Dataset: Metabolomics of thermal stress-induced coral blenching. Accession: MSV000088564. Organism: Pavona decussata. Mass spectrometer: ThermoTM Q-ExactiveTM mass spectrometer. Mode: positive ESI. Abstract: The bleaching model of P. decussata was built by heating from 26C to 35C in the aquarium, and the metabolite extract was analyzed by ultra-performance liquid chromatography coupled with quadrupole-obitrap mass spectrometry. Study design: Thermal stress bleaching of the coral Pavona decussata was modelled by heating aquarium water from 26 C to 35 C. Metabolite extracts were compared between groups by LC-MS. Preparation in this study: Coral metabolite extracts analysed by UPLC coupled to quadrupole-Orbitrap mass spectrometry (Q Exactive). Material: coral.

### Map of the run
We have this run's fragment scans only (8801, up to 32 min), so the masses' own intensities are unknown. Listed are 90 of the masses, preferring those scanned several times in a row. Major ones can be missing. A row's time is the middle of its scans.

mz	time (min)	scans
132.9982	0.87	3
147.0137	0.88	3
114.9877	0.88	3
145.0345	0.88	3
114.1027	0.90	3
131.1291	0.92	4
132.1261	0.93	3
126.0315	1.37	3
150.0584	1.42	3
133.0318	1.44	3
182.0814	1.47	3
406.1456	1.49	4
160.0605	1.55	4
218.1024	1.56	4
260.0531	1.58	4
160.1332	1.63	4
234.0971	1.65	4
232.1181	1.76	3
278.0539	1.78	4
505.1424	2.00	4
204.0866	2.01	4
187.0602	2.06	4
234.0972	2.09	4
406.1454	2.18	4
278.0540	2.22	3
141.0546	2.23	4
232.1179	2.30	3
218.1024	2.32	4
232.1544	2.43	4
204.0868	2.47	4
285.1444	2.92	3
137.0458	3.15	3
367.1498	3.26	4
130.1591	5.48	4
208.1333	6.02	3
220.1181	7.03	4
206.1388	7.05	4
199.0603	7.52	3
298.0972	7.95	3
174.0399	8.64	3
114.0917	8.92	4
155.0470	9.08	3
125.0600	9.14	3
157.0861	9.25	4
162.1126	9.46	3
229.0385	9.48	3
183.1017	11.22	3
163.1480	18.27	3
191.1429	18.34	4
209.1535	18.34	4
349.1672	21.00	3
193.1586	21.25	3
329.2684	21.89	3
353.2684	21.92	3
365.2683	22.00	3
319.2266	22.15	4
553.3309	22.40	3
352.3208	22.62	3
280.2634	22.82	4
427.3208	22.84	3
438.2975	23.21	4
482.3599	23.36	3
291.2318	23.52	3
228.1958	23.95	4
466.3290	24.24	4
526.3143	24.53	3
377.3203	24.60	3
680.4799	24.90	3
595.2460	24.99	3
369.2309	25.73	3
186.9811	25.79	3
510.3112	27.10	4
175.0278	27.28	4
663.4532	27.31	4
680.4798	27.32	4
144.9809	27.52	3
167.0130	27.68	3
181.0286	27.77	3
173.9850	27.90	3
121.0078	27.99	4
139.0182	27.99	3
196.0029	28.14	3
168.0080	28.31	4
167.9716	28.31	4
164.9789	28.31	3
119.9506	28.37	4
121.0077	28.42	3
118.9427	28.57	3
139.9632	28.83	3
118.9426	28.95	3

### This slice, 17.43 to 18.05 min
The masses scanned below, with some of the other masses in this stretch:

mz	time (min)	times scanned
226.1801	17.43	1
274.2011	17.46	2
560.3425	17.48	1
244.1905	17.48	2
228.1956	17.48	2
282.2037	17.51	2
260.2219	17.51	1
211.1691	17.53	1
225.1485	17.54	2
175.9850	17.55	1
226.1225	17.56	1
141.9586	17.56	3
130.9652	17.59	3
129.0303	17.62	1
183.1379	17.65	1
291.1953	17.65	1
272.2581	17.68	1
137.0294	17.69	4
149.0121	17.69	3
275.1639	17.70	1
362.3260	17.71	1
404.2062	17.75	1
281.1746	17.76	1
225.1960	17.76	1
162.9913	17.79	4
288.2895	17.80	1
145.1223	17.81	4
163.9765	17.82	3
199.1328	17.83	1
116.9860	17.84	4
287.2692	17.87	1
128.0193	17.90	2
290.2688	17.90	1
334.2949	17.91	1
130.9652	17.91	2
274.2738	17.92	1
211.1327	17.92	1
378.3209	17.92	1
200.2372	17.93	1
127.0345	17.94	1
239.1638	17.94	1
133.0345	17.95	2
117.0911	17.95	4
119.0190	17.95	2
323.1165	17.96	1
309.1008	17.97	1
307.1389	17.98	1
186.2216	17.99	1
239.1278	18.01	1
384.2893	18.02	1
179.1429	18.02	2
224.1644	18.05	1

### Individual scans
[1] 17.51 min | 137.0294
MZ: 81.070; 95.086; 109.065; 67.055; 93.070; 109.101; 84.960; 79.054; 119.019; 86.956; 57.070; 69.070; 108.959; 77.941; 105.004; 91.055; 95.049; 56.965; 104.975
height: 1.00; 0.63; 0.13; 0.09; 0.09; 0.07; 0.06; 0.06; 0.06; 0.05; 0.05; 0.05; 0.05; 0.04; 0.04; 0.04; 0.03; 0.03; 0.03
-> Unassigned.

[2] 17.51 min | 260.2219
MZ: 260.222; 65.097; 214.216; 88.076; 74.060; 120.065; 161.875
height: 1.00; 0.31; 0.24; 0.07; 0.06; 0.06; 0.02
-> C14H30NO3+; most likely C14H29NO3 as [M+H]+. No structure assigned. (p = 0.88). Likely class: Carboxylic acids and derivatives.
Assigned peaks:
260.222 = C14H30NO3+ precursor
214.216 = C13H28NO+ (CH2O2 lost)
120.065 = C4H10NO3+
88.076 = C4H10NO+
74.060 = C3H8NO+
Possible structures for C14H29NO3 [M+H]+ (probability):
2-(decylamino)-4-hydroxybutanoic acid, CCCCCCCCCCNC(CCO)C(=O)O: 0.10
2-(decylamino)-3-methoxypropanoic acid, CCCCCCCCCCNC(COC)C(=O)O: 0.07
2-(2-hydroxyethylamino)dodecanoic acid, CCCCCCCCCCC(NCCO)C(=O)O: 0.03
CCCCCCCCCCN(CCO)CC(=O)O (in silico): 0.03
none of these: 0.77

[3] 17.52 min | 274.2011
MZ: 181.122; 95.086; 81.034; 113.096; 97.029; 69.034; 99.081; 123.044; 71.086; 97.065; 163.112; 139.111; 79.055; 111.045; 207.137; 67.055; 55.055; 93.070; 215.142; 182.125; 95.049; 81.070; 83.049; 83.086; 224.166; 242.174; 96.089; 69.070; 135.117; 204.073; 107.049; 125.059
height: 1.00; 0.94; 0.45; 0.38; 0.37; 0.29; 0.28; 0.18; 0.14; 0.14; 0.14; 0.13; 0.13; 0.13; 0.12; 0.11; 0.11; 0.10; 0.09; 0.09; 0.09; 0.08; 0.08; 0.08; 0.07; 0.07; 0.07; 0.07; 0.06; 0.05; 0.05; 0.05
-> C14H28NO4+; most likely C14H24O4 as [M+NH4]+. No structure assigned. (p = 0.82).
Assigned peaks:
224.166 = C13H22NO2+
181.122 = C11H17O2+
163.112 = C11H15O+
139.111 = C9H15O+
135.117 = C10H15+
125.059 = C7H9O2+
123.044 = C7H7O2+
113.096 = C7H13O+
111.045 = C6H7O2+
107.049 = C7H7O+
99.081 = C6H11O+
97.065 = C6H9O+
97.029 = C5H5O2+
95.086 = C7H11+
95.049 = C6H7O+
93.070 = C7H9+
83.086 = C6H11+
83.049 = C5H7O+
81.070 = C6H9+
81.034 = C5H5O+
79.055 = C6H7+
71.086 = C5H11+
69.070 = C5H9+
69.034 = C4H5O+
67.055 = C5H7+
55.055 = C4H7+

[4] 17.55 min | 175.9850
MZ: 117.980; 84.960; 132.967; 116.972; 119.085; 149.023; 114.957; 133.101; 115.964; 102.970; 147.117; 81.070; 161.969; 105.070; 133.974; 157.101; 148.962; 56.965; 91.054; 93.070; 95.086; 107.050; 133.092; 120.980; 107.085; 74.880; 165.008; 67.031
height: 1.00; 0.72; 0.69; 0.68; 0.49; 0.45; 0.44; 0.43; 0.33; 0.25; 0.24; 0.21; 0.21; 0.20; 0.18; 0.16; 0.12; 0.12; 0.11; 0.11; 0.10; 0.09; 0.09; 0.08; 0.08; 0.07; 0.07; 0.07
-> Reads as inorganic or metal-containing ion. (p = 0.80)

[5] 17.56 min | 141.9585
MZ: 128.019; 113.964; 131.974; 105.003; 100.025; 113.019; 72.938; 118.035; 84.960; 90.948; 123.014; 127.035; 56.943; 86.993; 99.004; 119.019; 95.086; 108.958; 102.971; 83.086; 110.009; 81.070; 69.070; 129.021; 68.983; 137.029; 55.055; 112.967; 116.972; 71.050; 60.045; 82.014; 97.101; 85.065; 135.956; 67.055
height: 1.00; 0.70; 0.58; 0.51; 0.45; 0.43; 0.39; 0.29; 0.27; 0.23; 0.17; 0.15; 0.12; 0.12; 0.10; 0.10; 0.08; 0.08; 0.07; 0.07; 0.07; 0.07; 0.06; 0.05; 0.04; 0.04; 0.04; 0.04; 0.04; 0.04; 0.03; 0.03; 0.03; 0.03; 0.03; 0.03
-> Probably not a sample metabolite as such: iron adduct ion, FeC3H4NO2+. (p = 0.93)

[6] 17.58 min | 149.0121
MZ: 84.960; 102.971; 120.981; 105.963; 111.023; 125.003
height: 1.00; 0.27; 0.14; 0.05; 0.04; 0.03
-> Probably not a sample metabolite as such: calcium adduct ion, CaC3H9O4+. (p = 0.72)

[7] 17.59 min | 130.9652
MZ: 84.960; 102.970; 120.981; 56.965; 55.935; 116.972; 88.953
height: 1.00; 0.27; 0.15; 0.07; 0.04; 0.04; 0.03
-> Reads as inorganic or metal-containing ion. (p = 0.80)

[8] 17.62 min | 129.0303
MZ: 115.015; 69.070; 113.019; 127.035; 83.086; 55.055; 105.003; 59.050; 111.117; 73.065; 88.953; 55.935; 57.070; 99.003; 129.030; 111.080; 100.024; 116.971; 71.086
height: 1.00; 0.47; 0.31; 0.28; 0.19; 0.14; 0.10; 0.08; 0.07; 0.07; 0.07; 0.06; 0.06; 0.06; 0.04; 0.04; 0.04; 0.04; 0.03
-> No confident match or formula.

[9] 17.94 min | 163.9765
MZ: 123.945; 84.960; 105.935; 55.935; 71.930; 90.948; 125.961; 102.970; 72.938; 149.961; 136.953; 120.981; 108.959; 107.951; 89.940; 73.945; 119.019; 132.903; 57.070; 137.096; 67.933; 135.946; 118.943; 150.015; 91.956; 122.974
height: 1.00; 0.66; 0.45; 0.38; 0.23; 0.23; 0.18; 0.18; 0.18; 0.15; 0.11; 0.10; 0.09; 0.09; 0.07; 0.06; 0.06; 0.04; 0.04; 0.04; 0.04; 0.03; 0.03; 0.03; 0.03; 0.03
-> Reads as inorganic or metal-containing ion. (p = 0.80)

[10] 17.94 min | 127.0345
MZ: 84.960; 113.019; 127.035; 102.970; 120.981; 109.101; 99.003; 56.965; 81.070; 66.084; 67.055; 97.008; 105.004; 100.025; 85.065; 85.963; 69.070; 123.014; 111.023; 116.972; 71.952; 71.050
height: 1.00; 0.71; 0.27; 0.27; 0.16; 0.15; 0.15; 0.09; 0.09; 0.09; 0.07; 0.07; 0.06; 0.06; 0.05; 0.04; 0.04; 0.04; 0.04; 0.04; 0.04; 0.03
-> Mass differences fit C2H4 to 99.003. Fragments with one fitting formula: 67.055 C5H7+.

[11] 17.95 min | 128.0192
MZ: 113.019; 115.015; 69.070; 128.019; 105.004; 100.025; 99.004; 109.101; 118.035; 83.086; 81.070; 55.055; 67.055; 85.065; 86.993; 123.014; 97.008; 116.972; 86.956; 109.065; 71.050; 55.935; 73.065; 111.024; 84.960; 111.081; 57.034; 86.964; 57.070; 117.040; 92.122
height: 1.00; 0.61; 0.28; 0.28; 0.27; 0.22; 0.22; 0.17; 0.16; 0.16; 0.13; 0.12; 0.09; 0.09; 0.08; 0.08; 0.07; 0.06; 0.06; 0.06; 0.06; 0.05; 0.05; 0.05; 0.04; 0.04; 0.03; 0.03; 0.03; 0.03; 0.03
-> Mass differences fit CO to 100.025.

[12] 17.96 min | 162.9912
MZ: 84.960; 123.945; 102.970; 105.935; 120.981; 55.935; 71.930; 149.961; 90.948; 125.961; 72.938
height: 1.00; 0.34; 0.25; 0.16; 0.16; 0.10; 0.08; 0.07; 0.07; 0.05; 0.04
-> Reads as inorganic or metal-containing ion. (p = 0.80)

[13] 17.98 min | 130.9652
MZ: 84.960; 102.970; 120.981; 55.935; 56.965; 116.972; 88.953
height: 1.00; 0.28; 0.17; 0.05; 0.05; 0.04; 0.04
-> Reads as inorganic or metal-containing ion. (p = 0.80)

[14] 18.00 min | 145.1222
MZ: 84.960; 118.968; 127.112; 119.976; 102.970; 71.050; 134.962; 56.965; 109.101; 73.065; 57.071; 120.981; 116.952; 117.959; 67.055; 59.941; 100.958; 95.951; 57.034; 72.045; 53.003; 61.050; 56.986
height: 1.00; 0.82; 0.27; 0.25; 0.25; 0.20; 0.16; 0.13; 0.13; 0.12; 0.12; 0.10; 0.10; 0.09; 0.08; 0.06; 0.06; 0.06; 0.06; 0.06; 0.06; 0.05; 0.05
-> C8H17O2+; most likely C8H16O2 as [M+H]+. No structure assigned. Much of the strong signal is not assigned to this ion.

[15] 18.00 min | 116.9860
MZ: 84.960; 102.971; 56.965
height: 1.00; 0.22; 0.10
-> Reads as inorganic or metal-containing ion. (p = 0.80)

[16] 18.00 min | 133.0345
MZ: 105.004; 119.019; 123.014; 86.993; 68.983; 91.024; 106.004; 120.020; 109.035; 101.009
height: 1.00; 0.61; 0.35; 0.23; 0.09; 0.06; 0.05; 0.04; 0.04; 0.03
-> Probably not a sample metabolite as such: magnesium adduct ion, MgC3H9O4+. (p = 0.97)

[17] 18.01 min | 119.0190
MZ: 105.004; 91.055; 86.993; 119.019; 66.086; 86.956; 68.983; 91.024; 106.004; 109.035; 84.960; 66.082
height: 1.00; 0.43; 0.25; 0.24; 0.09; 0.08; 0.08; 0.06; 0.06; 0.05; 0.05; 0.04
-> Probably not a sample metabolite as such: magnesium adduct ion, MgC2H7O4+. (p = 0.97)

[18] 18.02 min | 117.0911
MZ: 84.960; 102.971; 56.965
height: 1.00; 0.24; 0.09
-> Tentative composition C6H13O2+. Much of the strong signal is not assigned to this ion.

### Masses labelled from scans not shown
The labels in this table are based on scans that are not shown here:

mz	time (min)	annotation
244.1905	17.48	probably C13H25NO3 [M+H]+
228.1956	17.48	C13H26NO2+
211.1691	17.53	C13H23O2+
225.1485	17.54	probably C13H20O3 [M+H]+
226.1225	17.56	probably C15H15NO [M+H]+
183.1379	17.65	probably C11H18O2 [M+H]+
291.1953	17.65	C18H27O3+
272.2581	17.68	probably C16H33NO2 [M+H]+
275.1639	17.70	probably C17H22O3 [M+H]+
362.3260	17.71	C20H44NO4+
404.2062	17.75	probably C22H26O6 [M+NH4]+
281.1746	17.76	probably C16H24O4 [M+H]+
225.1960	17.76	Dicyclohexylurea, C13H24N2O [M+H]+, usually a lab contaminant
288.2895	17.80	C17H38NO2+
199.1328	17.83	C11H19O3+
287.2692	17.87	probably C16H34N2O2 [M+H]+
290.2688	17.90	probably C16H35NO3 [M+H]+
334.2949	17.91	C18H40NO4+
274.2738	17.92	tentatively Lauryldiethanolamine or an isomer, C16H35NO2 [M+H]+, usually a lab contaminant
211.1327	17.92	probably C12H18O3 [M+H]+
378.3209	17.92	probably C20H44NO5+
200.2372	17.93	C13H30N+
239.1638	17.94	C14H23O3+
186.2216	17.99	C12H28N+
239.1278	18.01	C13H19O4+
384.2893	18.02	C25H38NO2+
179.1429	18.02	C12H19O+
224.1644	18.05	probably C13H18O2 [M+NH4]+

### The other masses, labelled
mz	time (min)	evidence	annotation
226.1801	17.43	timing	probably [M+H-H2O]+ of the molecule that gives 244.1905 (C13H25NO3)
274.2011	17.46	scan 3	probably C14H24O4 [M+NH4]+
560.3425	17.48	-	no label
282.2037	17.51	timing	probably [M+Na]+ of the molecule that gives 260.2219 (C14H29NO3)
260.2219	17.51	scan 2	probably C14H29NO3 [M+H]+
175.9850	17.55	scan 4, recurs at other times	probably an inorganic or metal-containing ion (perhaps background, or a peak's tail)
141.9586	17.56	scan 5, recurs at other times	probably an iron adduct ion (perhaps background, or a peak's tail)
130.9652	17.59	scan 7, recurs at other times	probably an inorganic or metal-containing ion (perhaps background, or a peak's tail)
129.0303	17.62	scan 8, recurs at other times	no label (perhaps background, or a peak's tail)
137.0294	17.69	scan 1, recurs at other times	no label (perhaps background, or a peak's tail)
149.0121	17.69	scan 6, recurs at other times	probably a calcium adduct ion (perhaps background, or a peak's tail)
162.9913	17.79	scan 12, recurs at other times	probably an inorganic or metal-containing ion (perhaps background, or a peak's tail)
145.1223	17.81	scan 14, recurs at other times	probably C8H16O2 [M+H]+ (the spectrum may be mixed) (perhaps background, or a peak's tail)
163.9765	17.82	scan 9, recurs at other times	probably an inorganic or metal-containing ion (perhaps background, or a peak's tail)
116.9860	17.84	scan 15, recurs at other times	probably an inorganic or metal-containing ion (perhaps background, or a peak's tail)
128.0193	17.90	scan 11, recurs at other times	no label (perhaps background, or a peak's tail)
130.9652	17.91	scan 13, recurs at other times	probably an inorganic or metal-containing ion (perhaps background, or a peak's tail)
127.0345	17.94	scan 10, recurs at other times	no label (perhaps background, or a peak's tail)
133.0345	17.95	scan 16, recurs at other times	probably a magnesium adduct ion (perhaps background, or a peak's tail)
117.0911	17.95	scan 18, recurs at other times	tentatively C6H13O2+ (the spectrum may be mixed) (perhaps background, or a peak's tail)
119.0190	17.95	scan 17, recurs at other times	probably a magnesium adduct ion (perhaps background, or a peak's tail)
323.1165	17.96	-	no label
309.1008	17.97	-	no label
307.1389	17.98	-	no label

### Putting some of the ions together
- At 17.48 min, 2 masses probably come from one molecule, C13H25NO3: 244.1905 [M+H]+ and 226.1801 [M+H-H2O]+.
- At 17.51 min, 2 masses probably come from one molecule, C14H29NO3: 260.2219 [M+H]+ and 282.2037 [M+Na]+.